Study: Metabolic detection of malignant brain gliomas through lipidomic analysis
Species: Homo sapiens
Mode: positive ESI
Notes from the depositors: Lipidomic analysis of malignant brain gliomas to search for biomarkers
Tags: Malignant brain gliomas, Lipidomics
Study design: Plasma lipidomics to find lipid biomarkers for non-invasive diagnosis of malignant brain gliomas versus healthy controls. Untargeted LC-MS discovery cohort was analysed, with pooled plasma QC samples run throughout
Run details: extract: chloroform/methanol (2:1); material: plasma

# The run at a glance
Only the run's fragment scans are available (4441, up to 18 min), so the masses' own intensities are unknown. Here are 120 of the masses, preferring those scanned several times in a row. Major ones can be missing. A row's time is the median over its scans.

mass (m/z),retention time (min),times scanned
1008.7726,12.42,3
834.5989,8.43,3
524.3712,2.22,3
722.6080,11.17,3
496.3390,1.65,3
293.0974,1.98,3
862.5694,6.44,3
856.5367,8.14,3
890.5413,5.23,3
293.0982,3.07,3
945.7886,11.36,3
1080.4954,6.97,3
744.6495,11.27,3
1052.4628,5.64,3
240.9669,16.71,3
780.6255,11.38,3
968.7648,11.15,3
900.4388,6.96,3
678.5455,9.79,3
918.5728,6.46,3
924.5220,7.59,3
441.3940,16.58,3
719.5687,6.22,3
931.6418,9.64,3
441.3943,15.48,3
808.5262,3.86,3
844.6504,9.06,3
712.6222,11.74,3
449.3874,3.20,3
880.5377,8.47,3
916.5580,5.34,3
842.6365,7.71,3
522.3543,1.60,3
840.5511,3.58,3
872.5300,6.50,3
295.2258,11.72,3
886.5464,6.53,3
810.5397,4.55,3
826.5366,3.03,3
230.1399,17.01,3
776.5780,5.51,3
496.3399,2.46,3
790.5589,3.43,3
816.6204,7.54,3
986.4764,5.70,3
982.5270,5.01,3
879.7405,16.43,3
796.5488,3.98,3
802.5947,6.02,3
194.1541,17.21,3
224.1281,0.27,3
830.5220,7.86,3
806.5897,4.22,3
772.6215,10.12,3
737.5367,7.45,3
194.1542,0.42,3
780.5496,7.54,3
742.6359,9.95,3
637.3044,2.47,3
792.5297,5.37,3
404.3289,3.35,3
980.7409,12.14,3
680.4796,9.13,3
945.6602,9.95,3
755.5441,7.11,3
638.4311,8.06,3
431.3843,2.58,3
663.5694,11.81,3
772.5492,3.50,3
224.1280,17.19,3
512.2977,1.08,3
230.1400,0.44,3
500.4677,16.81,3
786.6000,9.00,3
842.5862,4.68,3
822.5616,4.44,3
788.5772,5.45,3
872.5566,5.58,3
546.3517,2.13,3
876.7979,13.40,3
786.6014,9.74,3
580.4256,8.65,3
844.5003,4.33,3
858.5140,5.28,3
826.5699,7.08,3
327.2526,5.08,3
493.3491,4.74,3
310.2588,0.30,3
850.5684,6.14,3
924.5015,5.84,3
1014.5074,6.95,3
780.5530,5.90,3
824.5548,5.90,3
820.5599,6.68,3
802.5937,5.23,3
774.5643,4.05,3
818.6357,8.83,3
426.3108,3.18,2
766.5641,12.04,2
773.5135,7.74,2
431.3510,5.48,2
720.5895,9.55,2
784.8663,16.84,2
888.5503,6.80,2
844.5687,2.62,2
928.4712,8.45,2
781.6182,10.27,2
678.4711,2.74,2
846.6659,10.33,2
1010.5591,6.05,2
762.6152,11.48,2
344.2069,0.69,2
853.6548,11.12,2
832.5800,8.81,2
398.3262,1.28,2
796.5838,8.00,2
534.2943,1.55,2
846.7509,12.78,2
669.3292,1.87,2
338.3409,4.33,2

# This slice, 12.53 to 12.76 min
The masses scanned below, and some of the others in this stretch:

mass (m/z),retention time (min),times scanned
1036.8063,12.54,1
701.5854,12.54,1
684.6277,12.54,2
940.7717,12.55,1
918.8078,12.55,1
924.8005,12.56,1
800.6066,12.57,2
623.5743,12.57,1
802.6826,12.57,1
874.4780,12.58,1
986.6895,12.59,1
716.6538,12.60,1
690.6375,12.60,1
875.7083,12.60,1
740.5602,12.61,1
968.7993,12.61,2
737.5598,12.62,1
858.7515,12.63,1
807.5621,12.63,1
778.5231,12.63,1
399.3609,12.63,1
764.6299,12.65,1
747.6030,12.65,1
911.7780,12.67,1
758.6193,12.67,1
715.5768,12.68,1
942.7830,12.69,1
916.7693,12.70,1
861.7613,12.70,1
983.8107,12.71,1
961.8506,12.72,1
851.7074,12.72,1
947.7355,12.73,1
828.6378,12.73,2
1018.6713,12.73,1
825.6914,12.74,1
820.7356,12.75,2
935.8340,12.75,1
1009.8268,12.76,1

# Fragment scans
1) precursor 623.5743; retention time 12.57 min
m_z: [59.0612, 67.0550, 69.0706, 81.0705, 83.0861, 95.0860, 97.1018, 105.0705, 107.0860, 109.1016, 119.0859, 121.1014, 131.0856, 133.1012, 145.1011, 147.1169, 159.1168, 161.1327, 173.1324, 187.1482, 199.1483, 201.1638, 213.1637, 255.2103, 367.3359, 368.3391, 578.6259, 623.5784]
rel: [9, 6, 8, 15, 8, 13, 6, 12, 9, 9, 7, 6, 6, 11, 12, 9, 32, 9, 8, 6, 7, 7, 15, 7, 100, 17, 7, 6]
Tentative composition C43H75O2+. (p = 0.76).
Peak formulas, by exact mass: 67.0550: C5H7+ | 69.0706: C5H9+ | 81.0705: C6H9+ | 83.0861: C6H11+ | 95.0860: C7H11+ | 97.1018: C7H13+ | 105.0705: C8H9+ | 107.0860: C8H11+ | 109.1016: C8H13+ | 119.0859: C9H11+ | 121.1014: C9H13+ | 131.0856: C10H11+ | 133.1012: C10H13+ | 145.1011: C11H13+ | 147.1169: C11H15+ | 159.1168: C12H15+ | 161.1327: C12H17+ | 173.1324: C13H17+ | 187.1482: C14H19+ | 199.1483: C15H19+ | 201.1638: C15H21+ | 213.1637: C16H21+ | 255.2103: C19H27+ | 367.3359: C27H43+ | 623.5784: C43H75O2+ (precursor)
Possible structures (probability): CCCCCCCCCCCCCCCC(=O)OC1CCC2(C)C(=CC=C3C2CCC2(C)C3CCC2C(C)CCCC(C)C)C1 as [M+H]+, p=0.17 | CCCCCCCCCCCCCCCC(=O)OC1CCC2(C)C3CCC4(C)C(C(C)CCCC(C)C)CCC4C3CC3OC32C1 as [M+H-H2O]+, p=0.04 | not listed, p=0.79

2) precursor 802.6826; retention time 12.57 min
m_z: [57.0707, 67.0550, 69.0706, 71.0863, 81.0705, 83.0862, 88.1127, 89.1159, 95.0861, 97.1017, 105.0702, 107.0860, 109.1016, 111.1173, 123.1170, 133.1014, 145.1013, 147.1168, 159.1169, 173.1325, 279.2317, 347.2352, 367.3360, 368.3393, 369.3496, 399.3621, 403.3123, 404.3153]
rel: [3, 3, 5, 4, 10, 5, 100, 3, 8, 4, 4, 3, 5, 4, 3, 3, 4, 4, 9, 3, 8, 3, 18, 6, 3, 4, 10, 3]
Tentative composition C48H93NNaO6+. Another ion of the same compound would help confirm this. (p = 0.83).
Peak formulas, by exact mass: 69.0706: C5H9+ | 71.0863: C5H11+ | 81.0705: C6H9+ | 83.0862: C6H11+ | 88.1127: C5H14N+ | 95.0861: C7H11+ | 97.1017: C7H13+ | 109.1016: C8H13+ | 147.1168: C11H15+ | 159.1169: C12H15+

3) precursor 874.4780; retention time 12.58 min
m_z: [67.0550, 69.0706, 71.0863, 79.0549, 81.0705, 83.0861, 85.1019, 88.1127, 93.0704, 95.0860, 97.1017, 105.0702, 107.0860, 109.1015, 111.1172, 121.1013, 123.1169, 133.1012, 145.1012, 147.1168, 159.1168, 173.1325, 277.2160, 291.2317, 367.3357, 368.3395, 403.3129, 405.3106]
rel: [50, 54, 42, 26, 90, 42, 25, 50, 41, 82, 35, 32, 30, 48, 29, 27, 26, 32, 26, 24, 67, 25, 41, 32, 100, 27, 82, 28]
By mass alone: 173.1325 C13H17+, 159.1168 C12H15+, 147.1168 C11H15+, 145.1012 C11H13+, 133.1012 C10H13+, 123.1169 C9H15+, 121.1013 C9H13+, 111.1172 C8H15+, 109.1015 C8H13+, 107.0860 C8H11+, 105.0702 C8H9+, 97.1017 C7H13+, 95.0860 C7H11+, 93.0704 C7H9+, 88.1127 C5H14N+, 85.1019 C6H13+, 83.0861 C6H11+, 81.0705 C6H9+, 79.0549 C6H7+, 71.0863 C5H11+, 69.0706 C5H9+, 67.0550 C5H7+. Formula: undetermined. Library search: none.

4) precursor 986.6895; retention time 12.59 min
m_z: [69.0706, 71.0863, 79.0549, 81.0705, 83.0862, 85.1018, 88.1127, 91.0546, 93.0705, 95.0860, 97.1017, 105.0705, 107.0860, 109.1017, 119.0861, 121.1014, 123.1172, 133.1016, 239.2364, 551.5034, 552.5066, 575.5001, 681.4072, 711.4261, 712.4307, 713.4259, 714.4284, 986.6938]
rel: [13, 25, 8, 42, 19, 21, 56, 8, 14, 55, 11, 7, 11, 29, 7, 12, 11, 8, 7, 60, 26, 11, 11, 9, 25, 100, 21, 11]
By mass alone: 133.1016 C10H13+, 123.1172 C9H15+, 121.1014 C9H13+, 119.0861 C9H11+, 109.1017 C8H13+, 107.0860 C8H11+, 105.0705 C8H9+, 97.1017 C7H13+, 95.0860 C7H11+, 93.0705 C7H9+, 91.0546 C7H7+, 88.1127 C5H14N+, 85.1018 C6H13+, 83.0862 C6H11+, 81.0705 C6H9+, 79.0549 C6H7+, 71.0863 C5H11+, 69.0706 C5H9+. Formula: undetermined. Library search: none.

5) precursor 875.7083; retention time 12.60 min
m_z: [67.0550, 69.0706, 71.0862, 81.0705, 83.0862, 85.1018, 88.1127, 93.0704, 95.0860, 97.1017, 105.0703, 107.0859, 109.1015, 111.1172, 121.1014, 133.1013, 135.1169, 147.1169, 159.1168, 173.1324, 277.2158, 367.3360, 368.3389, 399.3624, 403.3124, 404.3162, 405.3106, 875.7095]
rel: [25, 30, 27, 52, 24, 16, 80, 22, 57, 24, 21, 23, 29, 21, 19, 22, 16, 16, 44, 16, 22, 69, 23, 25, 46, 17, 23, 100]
Composition C55H96NaO6+; not identified further. A better scan would help confirm this. (p = 0.94).
Peak formulas, by exact mass: 67.0550: C5H7+ | 69.0706: C5H9+ | 71.0862: C5H11+ | 81.0705: C6H9+ | 83.0862: C6H11+ | 85.1018: C6H13+ | 93.0704: C7H9+ | 95.0860: C7H11+ | 97.1017: C7H13+ | 105.0703: C8H9+ | 107.0859: C8H11+ | 109.1015: C8H13+ | 111.1172: C8H15+ | 121.1014: C9H13+ | 133.1013: C10H13+ | 135.1169: C10H15+ | 147.1169: C11H15+ | 159.1168: C12H15+ | 173.1324: C13H17+ | 875.7095: C55H96NaO6+ (precursor)

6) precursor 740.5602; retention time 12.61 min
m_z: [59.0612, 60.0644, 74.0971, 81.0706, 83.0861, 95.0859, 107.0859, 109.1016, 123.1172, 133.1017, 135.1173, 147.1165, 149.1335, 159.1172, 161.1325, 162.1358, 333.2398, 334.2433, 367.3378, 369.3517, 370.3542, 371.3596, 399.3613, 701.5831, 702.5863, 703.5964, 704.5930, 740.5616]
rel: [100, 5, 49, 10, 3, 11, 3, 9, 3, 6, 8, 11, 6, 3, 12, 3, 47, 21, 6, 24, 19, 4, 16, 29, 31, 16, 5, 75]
By mass alone: 161.1325 C12H17+, 149.1335 C11H17+, 135.1173 C10H15+, 133.1017 C10H13+, 109.1016 C8H13+, 95.0859 C7H11+, 81.0706 C6H9+, 74.0971 C4H12N+, 59.0612 C2H7N2+. Formula: undetermined. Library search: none.

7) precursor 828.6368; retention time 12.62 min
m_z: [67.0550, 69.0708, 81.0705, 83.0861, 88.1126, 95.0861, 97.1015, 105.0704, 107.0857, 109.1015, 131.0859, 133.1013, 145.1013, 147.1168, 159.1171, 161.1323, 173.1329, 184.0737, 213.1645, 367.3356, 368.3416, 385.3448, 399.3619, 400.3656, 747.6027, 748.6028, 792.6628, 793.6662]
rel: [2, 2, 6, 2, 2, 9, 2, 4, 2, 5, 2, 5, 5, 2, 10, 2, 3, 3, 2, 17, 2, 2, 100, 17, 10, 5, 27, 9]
Precursor loses HCl to 792.6628. By mass alone: 159.1171 C12H15+, 133.1013 C10H13+, 95.0861 C7H11+, 81.0705 C6H9+. Formula: undetermined. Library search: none.

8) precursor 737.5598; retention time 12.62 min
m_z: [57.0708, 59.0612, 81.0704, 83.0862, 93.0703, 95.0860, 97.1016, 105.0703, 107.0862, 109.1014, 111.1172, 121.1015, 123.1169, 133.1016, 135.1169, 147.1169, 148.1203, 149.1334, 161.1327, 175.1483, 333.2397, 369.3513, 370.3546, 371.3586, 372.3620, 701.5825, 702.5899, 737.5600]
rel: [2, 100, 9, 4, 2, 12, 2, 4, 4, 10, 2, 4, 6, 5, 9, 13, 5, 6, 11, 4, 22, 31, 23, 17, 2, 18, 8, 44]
By mass alone: 161.1327 C12H17+, 149.1334 C11H17+, 147.1169 C11H15+, 135.1169 C10H15+, 133.1016 C10H13+, 123.1169 C9H15+, 109.1014 C8H13+, 95.0860 C7H11+, 81.0704 C6H9+, 59.0612 C2H7N2+. Formula: undetermined. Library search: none.

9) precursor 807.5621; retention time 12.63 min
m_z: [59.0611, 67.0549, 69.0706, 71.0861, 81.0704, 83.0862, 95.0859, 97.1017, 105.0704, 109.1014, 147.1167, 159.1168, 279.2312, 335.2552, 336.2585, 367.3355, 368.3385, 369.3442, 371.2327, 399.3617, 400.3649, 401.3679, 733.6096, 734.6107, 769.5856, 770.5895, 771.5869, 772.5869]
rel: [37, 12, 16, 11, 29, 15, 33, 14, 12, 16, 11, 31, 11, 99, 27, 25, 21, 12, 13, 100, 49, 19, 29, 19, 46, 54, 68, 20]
Precursor loses HCl to 771.5869. By mass alone: 159.1168 C12H15+, 147.1167 C11H15+, 109.1014 C8H13+, 105.0704 C8H9+, 97.1017 C7H13+, 95.0859 C7H11+, 83.0862 C6H11+, 81.0704 C6H9+, 71.0861 C5H11+, 69.0706 C5H9+, 67.0549 C5H7+, 59.0611 C2H7N2+. Formula: undetermined. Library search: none.

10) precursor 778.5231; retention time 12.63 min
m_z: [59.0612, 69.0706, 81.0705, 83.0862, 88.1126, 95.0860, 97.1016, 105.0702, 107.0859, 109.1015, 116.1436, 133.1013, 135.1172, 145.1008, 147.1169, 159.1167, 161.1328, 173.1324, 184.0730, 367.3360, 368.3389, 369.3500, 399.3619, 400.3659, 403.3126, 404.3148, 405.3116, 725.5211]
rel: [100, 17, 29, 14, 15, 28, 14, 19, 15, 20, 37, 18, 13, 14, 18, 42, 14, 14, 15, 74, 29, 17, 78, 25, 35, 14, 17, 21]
By mass alone: 173.1324 C13H17+, 161.1328 C12H17+, 159.1167 C12H15+, 147.1169 C11H15+, 135.1172 C10H15+, 133.1013 C10H13+, 116.1436 C7H18N+, 109.1015 C8H13+, 107.0859 C8H11+, 105.0702 C8H9+, 97.1016 C7H13+, 95.0860 C7H11+, 88.1126 C5H14N+, 83.0862 C6H11+, 81.0705 C6H9+, 69.0706 C5H9+, 59.0612 C2H7N2+. Formula: undetermined. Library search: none.

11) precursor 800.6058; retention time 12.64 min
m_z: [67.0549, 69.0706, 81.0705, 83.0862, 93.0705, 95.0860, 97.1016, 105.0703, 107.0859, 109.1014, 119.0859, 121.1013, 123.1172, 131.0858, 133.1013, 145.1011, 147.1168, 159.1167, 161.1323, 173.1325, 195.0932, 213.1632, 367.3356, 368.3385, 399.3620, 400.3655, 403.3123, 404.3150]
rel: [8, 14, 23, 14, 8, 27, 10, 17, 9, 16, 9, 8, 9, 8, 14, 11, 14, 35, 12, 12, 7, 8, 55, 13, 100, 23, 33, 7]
By mass alone: 173.1325 C13H17+, 161.1323 C12H17+, 159.1167 C12H15+, 147.1168 C11H15+, 145.1011 C11H13+, 133.1013 C10H13+, 131.0858 C10H11+, 123.1172 C9H15+, 121.1013 C9H13+, 119.0859 C9H11+, 109.1014 C8H13+, 107.0859 C8H11+, 105.0703 C8H9+, 97.1016 C7H13+, 95.0860 C7H11+, 93.0705 C7H9+, 83.0862 C6H11+, 81.0705 C6H9+, 69.0706 C5H9+, 67.0549 C5H7+. Formula: undetermined. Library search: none.

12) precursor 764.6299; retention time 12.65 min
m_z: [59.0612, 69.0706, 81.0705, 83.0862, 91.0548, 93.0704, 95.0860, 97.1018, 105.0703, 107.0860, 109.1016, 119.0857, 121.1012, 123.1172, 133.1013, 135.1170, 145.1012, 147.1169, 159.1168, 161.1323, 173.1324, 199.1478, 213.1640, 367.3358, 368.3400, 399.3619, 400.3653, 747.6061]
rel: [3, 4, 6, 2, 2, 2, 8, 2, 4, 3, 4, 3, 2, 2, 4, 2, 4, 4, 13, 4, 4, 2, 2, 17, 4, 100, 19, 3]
By mass alone: 159.1168 C12H15+, 95.0860 C7H11+, 81.0705 C6H9+. Formula: undetermined. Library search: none.

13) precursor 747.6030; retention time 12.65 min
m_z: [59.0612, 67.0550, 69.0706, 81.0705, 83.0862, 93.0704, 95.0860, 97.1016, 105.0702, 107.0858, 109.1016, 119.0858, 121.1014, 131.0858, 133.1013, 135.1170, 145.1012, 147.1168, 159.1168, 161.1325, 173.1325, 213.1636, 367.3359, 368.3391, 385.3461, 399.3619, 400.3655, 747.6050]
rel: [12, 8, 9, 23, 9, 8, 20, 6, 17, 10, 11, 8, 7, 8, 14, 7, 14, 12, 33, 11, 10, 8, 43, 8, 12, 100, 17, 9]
By mass alone: 173.1325 C13H17+, 161.1325 C12H17+, 159.1168 C12H15+, 147.1168 C11H15+, 145.1012 C11H13+, 135.1170 C10H15+, 133.1013 C10H13+, 131.0858 C10H11+, 121.1014 C9H13+, 119.0858 C9H11+, 109.1016 C8H13+, 107.0858 C8H11+, 105.0702 C8H9+, 97.1016 C7H13+, 95.0860 C7H11+, 93.0704 C7H9+, 83.0862 C6H11+, 81.0705 C6H9+, 69.0706 C5H9+, 67.0550 C5H7+, 59.0612 C2H7N2+. Ranked ion formulas (unconfirmed): C41H84N2O7P+ 0.12. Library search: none.

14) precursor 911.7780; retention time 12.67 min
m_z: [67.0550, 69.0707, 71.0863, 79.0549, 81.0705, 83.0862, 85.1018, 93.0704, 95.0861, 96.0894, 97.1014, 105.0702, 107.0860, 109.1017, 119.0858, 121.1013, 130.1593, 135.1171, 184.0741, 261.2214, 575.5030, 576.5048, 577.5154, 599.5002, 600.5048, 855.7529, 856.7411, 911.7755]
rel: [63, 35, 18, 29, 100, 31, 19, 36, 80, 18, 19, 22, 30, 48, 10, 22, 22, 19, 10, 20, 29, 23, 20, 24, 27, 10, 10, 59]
By mass alone: 135.1171 C10H15+, 130.1593 C8H20N+, 121.1013 C9H13+, 119.0858 C9H11+, 109.1017 C8H13+, 107.0860 C8H11+, 105.0702 C8H9+, 97.1014 C7H13+, 95.0861 C7H11+, 93.0704 C7H9+, 85.1018 C6H13+, 83.0862 C6H11+, 81.0705 C6H9+, 79.0549 C6H7+, 71.0863 C5H11+, 69.0707 C5H9+, 67.0550 C5H7+. Formula: undetermined. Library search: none.

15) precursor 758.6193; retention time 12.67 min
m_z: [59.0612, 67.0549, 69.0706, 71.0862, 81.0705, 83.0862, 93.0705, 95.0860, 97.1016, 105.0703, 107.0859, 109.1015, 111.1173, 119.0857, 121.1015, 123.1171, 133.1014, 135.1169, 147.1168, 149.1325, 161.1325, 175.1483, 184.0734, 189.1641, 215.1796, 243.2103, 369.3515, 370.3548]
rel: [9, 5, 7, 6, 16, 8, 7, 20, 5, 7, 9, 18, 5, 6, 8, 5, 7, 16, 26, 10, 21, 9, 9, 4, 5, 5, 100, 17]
By mass alone: 161.1325 C12H17+, 149.1325 C11H17+, 147.1168 C11H15+, 135.1169 C10H15+, 133.1014 C10H13+, 123.1171 C9H15+, 121.1015 C9H13+, 119.0857 C9H11+, 109.1015 C8H13+, 107.0859 C8H11+, 105.0703 C8H9+, 97.1016 C7H13+, 95.0860 C7H11+, 93.0705 C7H9+, 83.0862 C6H11+, 81.0705 C6H9+, 71.0862 C5H11+, 69.0706 C5H9+, 59.0612 C2H7N2+. Formula: undetermined. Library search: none.

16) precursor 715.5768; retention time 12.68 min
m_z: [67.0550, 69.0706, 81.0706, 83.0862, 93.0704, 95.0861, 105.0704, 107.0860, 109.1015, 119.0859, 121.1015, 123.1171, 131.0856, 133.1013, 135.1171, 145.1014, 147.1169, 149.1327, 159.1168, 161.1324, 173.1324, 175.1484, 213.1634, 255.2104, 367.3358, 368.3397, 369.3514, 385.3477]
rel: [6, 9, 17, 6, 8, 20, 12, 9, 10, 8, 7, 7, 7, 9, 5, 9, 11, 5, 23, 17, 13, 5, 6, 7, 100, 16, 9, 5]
Tentative composition C47H80KO2+. (p = 0.52).
Peak formulas, by exact mass: 67.0550: C5H7+ | 69.0706: C5H9+ | 81.0706: C6H9+ | 83.0862: C6H11+ | 93.0704: C7H9+ | 95.0861: C7H11+ | 105.0704: C8H9+ | 107.0860: C8H11+ | 109.1015: C8H13+ | 119.0859: C9H11+ | 121.1015: C9H13+ | 123.1171: C9H15+ | 131.0856: C10H11+ | 133.1013: C10H13+ | 135.1171: C10H15+ | 145.1014: C11H13+ | 147.1169: C11H15+ | 149.1327: C11H17+ | 159.1168: C12H15+ | 161.1324: C12H17+ | 173.1324: C13H17+ | 175.1484: C13H19+ | 213.1634: C16H21+ | 255.2104: C19H27+ | 367.3358: C27H43+ | 369.3514: C27H45+ | 385.3477: C27H45O+

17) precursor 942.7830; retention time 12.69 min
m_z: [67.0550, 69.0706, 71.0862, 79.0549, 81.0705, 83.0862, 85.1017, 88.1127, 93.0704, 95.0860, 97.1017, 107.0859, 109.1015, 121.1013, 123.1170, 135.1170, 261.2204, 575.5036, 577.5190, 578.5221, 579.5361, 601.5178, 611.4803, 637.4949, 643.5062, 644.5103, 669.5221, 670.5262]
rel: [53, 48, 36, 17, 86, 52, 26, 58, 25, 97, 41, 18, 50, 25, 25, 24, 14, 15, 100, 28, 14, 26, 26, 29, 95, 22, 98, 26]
By mass alone: 135.1170 C10H15+, 123.1170 C9H15+, 121.1013 C9H13+, 109.1015 C8H13+, 107.0859 C8H11+, 97.1017 C7H13+, 95.0860 C7H11+, 93.0704 C7H9+, 88.1127 C5H14N+, 85.1017 C6H13+, 83.0862 C6H11+, 81.0705 C6H9+, 79.0549 C6H7+, 71.0862 C5H11+, 69.0706 C5H9+, 67.0550 C5H7+. Formula: undetermined. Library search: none.

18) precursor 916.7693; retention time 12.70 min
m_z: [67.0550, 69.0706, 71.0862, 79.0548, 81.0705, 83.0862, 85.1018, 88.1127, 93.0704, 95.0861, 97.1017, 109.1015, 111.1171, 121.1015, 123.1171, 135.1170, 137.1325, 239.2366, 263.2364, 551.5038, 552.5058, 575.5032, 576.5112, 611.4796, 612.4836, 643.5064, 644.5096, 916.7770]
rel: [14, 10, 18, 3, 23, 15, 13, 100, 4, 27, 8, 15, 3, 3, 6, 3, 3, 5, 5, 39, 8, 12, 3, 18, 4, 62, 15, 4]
By mass alone: 123.1171 C9H15+, 109.1015 C8H13+, 97.1017 C7H13+, 95.0861 C7H11+, 88.1127 C5H14N+, 85.1018 C6H13+, 83.0862 C6H11+, 81.0705 C6H9+, 71.0862 C5H11+, 69.0706 C5H9+, 67.0550 C5H7+. Formula: undetermined. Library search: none.

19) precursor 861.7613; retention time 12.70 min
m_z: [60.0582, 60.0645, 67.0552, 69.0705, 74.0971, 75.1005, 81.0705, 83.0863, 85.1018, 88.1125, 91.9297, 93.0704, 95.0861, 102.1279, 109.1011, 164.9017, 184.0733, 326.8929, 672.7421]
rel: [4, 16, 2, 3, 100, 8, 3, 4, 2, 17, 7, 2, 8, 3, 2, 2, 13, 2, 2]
Tentative composition C53H101N2O6+. Another ion of the same compound would help confirm this. (p = 0.80).
Peak formulas, by exact mass: 74.0971: C4H12N+ | 88.1125: C5H14N+ | 95.0861: C7H11+

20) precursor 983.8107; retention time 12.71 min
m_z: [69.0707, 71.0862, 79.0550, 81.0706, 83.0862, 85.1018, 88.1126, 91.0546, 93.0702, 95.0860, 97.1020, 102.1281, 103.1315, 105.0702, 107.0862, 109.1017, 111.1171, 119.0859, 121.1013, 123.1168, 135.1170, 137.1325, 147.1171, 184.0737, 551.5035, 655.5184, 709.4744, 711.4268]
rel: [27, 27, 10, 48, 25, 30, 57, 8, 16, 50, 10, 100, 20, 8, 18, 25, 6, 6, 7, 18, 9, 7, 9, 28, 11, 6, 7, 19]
By mass alone: 147.1171 C11H15+, 137.1325 C10H17+, 135.1170 C10H15+, 123.1168 C9H15+, 121.1013 C9H13+, 119.0859 C9H11+, 111.1171 C8H15+, 109.1017 C8H13+, 107.0862 C8H11+, 105.0702 C8H9+, 102.1281 C6H16N+, 97.1020 C7H13+, 95.0860 C7H11+, 93.0702 C7H9+, 91.0546 C7H7+, 88.1126 C5H14N+, 85.1018 C6H13+, 83.0862 C6H11+, 81.0706 C6H9+, 79.0550 C6H7+, 71.0862 C5H11+, 69.0707 C5H9+. Formula: undetermined. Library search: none.

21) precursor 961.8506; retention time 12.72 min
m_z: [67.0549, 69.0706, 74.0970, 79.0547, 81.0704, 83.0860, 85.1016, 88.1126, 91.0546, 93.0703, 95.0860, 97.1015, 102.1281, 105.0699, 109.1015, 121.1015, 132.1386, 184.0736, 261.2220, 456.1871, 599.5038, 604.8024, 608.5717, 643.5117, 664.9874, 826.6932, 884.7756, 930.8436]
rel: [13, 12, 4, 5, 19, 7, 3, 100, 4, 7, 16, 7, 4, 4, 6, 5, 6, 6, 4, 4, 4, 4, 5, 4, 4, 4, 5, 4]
By mass alone: 132.1386 C7H18NO+, 109.1015 C8H13+, 97.1015 C7H13+, 95.0860 C7H11+, 93.0703 C7H9+, 88.1126 C5H14N+, 83.0860 C6H11+, 81.0704 C6H9+, 79.0547 C6H7+, 69.0706 C5H9+, 67.0549 C5H7+. Formula: undetermined. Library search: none.

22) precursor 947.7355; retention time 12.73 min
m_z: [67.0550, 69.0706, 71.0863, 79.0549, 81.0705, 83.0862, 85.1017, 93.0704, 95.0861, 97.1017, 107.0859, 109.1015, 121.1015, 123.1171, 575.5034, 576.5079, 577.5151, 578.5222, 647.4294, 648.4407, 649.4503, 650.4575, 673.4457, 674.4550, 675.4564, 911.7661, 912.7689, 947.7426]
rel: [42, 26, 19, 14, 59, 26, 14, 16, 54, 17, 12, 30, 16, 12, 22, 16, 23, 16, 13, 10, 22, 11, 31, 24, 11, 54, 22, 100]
Precursor loses HCl to 911.7661. By mass alone: 123.1171 C9H15+, 121.1015 C9H13+, 109.1015 C8H13+, 107.0859 C8H11+, 97.1017 C7H13+, 95.0861 C7H11+, 93.0704 C7H9+, 85.1017 C6H13+, 83.0862 C6H11+, 81.0705 C6H9+, 79.0549 C6H7+, 71.0863 C5H11+, 69.0706 C5H9+, 67.0550 C5H7+. Formula: undetermined. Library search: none.

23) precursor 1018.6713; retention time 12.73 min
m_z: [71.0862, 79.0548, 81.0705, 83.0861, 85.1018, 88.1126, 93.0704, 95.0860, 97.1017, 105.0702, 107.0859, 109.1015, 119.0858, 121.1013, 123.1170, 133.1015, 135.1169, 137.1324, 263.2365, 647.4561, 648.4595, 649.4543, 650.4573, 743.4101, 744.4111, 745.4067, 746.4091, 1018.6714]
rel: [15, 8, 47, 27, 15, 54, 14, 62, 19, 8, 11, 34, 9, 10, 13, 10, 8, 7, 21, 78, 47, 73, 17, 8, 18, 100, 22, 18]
By mass alone: 137.1324 C10H17+, 135.1169 C10H15+, 133.1015 C10H13+, 123.1170 C9H15+, 121.1013 C9H13+, 119.0858 C9H11+, 109.1015 C8H13+, 107.0859 C8H11+, 105.0702 C8H9+, 97.1017 C7H13+, 95.0860 C7H11+, 93.0704 C7H9+, 88.1126 C5H14N+, 85.1018 C6H13+, 83.0861 C6H11+, 81.0705 C6H9+, 79.0548 C6H7+, 71.0862 C5H11+. Formula: undetermined. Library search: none.

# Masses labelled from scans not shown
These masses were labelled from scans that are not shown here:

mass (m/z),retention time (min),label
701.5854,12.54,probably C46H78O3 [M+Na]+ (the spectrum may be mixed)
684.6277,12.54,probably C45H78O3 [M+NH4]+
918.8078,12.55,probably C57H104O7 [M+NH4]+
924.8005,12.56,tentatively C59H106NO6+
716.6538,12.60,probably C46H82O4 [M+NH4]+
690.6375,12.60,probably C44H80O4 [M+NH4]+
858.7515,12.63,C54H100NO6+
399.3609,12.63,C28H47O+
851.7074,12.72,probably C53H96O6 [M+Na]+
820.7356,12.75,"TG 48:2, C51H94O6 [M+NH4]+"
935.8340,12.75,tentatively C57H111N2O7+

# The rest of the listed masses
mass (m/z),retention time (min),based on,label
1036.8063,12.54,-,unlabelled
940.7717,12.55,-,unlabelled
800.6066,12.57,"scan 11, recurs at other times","unlabelled (perhaps background, or a peak's tail)"
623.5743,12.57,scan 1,tentatively C43H75O2+
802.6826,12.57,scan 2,tentatively C48H93NNaO6+
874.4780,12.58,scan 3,unlabelled
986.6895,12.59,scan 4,unlabelled
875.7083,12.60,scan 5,probably C55H96NaO6+
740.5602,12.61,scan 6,unlabelled
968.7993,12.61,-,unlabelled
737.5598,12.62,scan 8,unlabelled
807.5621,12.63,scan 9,unlabelled
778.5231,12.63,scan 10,unlabelled
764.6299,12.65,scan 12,unlabelled
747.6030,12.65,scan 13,unlabelled
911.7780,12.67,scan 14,unlabelled
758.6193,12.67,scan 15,unlabelled
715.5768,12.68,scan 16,tentatively C47H80KO2+
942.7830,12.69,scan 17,unlabelled
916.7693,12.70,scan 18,unlabelled
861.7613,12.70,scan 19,tentatively C53H101N2O6+
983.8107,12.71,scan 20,unlabelled
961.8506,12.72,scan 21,unlabelled
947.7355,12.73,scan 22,unlabelled
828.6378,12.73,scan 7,unlabelled
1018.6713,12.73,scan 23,unlabelled
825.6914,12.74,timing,probably [M+Na]+ of the molecule that gives 820.7356 (TG 48:2)
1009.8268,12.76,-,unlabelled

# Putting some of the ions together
- At 12.75 min, 2 masses probably come from one molecule, TG 48:2 (C51H94O6): 820.7356 [M+NH4]+ and 825.6914 [M+Na]+.